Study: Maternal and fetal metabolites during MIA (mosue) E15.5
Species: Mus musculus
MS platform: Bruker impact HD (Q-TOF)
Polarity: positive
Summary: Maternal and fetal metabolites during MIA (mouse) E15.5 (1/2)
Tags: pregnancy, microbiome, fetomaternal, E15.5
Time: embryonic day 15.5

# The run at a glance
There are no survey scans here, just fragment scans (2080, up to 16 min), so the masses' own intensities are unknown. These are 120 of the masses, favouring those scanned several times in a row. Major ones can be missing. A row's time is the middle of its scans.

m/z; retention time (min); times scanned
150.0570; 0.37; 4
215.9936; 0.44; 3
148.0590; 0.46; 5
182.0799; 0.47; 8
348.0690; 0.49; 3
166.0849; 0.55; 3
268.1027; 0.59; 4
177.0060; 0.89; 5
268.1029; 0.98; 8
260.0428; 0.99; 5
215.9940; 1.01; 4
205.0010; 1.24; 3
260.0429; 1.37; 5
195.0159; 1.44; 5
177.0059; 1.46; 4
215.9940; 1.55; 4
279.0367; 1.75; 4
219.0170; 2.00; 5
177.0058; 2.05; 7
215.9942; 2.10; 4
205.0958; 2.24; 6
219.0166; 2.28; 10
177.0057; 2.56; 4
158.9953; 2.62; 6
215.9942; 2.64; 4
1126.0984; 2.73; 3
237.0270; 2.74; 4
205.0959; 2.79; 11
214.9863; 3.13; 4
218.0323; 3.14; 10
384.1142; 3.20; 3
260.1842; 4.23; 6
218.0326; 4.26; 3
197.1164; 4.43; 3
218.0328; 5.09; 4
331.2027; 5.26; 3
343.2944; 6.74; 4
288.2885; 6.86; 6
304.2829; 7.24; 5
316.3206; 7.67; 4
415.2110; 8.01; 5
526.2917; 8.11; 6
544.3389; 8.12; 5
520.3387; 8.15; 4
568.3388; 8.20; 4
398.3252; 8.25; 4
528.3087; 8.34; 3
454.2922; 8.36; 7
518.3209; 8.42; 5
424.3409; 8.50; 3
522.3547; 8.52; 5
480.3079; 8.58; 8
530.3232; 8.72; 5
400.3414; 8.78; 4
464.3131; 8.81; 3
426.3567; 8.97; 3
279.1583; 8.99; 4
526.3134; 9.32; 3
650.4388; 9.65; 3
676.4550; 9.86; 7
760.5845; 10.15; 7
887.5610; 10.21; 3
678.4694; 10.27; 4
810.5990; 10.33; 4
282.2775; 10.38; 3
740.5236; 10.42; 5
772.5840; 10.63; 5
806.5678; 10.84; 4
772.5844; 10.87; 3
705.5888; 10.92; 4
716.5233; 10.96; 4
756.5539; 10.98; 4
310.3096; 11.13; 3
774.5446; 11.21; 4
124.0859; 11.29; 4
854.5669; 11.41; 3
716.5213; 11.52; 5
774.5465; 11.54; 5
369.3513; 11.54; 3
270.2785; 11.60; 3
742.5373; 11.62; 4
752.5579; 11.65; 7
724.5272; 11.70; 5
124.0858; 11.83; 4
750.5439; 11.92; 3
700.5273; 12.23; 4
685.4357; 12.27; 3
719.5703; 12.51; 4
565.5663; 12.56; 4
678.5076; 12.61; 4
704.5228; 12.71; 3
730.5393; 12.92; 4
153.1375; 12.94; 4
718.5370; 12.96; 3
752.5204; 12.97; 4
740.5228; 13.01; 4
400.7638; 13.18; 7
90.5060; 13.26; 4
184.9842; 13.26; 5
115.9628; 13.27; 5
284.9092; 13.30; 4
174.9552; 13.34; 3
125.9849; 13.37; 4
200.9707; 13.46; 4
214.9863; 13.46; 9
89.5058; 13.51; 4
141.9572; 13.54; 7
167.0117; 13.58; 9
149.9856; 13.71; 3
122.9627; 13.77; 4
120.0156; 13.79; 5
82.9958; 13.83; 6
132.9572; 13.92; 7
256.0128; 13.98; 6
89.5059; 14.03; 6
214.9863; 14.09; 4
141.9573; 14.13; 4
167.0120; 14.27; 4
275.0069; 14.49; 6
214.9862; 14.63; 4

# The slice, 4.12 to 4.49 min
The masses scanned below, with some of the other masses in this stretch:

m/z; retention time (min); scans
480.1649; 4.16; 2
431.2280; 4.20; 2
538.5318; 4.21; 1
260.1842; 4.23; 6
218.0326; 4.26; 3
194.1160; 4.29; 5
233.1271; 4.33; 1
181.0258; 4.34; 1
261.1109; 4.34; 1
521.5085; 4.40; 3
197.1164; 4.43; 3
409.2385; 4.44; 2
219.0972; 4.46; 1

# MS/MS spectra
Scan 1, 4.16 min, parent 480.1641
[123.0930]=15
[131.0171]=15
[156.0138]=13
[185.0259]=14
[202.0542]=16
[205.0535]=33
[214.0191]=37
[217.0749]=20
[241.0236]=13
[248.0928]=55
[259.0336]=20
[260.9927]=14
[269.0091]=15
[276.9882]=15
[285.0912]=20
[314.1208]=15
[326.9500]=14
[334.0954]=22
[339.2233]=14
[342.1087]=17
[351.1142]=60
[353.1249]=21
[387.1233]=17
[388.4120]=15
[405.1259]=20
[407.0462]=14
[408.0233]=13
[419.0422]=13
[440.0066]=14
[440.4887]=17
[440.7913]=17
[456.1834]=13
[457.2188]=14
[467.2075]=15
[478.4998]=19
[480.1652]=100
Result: Ion formula probably C18H30N3O10S+.

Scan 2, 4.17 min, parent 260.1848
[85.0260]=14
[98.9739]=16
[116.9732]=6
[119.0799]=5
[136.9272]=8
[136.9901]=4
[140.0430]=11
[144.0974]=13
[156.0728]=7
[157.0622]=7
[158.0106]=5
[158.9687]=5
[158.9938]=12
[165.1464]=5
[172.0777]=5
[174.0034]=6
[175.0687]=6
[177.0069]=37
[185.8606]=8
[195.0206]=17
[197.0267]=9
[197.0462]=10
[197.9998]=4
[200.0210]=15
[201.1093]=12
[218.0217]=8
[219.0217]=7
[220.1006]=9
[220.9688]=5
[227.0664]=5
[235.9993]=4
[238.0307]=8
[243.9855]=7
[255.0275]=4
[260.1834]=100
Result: Ion formula C13H26NO4+; adduct and structure open. This scan alone may not settle the call. Some main peaks are unassigned, so the spectrum may be mixed.

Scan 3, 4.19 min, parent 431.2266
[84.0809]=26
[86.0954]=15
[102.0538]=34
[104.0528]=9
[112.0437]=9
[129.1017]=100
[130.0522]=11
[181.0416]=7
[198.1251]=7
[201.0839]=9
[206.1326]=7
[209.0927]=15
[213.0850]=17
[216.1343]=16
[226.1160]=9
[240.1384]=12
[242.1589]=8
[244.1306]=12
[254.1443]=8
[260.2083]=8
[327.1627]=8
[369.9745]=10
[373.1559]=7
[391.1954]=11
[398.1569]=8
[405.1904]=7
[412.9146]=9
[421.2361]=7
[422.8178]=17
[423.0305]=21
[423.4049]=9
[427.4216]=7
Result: No annotation.

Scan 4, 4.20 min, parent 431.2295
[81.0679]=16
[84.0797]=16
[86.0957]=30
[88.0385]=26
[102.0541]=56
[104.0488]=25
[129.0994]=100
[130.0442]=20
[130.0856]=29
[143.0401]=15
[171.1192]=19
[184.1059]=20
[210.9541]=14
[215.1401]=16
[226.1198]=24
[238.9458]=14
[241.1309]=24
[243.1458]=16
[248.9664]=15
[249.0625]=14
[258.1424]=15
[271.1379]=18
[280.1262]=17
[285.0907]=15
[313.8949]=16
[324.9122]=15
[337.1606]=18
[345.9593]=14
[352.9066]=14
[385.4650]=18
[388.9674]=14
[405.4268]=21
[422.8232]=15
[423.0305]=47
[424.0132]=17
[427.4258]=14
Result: Unassigned.

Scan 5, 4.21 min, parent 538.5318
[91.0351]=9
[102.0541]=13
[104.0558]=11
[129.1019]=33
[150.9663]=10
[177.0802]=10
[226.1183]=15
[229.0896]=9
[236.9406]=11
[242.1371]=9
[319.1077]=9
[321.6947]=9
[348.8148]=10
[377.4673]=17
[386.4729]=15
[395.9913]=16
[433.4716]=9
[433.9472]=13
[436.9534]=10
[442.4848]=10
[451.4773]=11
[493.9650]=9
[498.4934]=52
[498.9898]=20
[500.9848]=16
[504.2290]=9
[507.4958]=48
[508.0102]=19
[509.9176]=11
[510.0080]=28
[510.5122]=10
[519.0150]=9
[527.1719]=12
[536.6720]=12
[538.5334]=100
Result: Not annotated.

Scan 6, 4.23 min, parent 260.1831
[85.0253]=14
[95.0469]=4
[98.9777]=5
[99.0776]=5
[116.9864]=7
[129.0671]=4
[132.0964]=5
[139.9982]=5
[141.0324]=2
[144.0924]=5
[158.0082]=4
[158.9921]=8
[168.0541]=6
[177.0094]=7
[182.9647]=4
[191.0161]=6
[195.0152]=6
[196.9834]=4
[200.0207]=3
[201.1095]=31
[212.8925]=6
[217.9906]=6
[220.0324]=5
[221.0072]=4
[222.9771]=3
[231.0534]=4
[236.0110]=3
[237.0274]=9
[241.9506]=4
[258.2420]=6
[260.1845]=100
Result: Precursor loses C3H9N to 201.1095.

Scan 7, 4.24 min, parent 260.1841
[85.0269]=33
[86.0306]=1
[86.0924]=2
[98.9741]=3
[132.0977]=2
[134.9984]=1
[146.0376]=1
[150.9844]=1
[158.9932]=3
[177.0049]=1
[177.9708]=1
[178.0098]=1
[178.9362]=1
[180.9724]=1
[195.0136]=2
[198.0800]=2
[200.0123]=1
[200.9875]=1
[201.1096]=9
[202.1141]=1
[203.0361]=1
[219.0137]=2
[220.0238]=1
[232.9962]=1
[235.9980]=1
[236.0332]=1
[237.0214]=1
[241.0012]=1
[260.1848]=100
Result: Ion formula probably C13H26NO4+.

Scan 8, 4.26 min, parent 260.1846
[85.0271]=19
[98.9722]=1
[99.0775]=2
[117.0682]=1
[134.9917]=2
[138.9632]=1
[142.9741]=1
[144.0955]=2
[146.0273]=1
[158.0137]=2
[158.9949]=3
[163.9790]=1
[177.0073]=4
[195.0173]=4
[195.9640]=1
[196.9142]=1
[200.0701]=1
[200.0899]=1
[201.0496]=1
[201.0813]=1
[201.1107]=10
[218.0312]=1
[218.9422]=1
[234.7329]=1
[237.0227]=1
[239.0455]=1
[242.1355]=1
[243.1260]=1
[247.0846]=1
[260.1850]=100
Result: Fragment formulas: 201.1107 C10H17O4+, 85.0271 C4H5O2+. Ion formula C13H26NO4+; adduct and structure open.

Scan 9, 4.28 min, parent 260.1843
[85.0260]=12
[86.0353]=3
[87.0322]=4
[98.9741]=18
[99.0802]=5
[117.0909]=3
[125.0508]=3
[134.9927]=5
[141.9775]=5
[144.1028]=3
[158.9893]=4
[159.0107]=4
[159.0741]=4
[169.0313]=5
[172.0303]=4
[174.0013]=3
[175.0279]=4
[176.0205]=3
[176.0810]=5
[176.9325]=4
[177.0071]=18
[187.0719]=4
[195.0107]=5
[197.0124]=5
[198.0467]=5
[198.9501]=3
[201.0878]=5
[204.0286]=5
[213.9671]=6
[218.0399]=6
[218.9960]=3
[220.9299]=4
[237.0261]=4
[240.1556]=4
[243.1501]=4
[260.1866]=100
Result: No annotation.

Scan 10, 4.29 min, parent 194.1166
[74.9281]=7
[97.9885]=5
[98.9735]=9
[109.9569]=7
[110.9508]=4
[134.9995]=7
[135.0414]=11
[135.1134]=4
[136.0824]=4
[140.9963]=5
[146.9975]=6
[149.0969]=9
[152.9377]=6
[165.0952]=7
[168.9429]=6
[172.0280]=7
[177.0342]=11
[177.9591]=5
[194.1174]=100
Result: Ion formula probably C11H16NO2+. This scan alone may not settle the call.

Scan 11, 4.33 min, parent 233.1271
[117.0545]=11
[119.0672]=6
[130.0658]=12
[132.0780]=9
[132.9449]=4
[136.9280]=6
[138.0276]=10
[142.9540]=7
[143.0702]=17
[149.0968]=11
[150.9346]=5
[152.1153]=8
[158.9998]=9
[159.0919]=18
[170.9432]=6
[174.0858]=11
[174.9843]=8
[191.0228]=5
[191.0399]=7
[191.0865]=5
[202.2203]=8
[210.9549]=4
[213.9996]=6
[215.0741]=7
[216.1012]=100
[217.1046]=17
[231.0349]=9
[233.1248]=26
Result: [M+H]+ of C13H16N2O2; a weak lead is Tryptophan ethyl ester, CCOC(=O)C(N)Cc1c[nH]c2ccccc12 or something close to it.
Ranked candidates for C13H16N2O2 [M+H]+: Tryptophan ethyl ester, CCOC(=O)C(N)Cc1c[nH]c2ccccc12: 0.23; none of these: 0.77

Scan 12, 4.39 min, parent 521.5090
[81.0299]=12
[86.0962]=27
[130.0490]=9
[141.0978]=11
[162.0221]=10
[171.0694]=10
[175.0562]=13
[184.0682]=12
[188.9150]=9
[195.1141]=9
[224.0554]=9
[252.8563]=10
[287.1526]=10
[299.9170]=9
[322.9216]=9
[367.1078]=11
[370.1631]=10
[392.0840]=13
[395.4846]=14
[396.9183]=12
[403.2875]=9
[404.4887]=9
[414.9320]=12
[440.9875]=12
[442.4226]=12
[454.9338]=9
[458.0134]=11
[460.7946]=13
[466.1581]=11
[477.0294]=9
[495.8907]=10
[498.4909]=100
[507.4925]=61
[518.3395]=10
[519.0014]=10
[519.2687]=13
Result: No confident match or formula.

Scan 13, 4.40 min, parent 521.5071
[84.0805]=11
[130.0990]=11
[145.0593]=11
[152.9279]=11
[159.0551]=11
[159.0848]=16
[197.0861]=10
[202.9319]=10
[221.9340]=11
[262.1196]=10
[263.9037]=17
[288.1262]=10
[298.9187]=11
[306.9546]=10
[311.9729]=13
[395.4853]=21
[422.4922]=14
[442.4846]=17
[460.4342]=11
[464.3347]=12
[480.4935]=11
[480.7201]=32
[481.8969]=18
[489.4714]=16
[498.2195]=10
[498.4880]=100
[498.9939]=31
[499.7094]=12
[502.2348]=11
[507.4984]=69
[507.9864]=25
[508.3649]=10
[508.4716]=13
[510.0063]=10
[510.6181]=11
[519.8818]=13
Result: Not annotated.

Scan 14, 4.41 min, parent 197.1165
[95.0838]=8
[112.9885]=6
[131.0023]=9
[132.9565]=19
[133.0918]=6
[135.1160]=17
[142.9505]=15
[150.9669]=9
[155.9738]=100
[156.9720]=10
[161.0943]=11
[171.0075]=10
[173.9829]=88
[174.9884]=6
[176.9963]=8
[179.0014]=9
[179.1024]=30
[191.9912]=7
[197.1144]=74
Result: Precursor loses 2 H2O to 161.0943.

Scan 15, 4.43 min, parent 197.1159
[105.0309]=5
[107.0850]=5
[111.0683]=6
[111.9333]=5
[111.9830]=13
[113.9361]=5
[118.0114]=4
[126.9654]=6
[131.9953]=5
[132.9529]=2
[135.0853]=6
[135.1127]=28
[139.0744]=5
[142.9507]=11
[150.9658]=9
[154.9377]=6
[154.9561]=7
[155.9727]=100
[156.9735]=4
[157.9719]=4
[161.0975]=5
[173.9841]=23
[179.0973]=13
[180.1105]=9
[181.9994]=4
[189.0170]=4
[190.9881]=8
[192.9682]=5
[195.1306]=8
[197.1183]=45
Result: Ion formula C11H17O3+; adduct and structure open. This scan alone may not settle the call. Some main peaks are unassigned, so the spectrum may be mixed.

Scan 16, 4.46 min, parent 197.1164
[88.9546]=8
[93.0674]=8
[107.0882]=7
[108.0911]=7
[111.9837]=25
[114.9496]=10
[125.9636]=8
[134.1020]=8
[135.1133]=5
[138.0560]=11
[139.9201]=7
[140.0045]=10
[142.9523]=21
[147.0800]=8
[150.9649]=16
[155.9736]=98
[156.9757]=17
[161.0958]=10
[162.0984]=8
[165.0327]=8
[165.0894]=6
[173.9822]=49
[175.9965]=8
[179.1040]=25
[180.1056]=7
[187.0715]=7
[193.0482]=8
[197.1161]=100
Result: Ion formula probably C11H17O3+. Some main peaks are unassigned, so the spectrum may be mixed.

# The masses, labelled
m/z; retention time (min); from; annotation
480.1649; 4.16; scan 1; tentatively C18H30N3O10S+
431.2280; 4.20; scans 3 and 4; unknown
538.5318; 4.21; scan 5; unknown
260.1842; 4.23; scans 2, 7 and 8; probably C13H26NO4+ (the spectrum may be mixed)
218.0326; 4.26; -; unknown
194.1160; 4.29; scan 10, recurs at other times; tentatively C11H16NO2+ (perhaps background, or a peak's tail)
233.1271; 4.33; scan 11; tentatively Tryptophan ethyl ester or an isomer, C13H16N2O2 [M+H]+
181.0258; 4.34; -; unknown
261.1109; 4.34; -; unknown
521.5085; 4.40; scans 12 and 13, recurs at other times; unknown (perhaps background, or a peak's tail)
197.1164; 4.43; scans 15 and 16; probably C11H17O3+ (the spectrum may be mixed)
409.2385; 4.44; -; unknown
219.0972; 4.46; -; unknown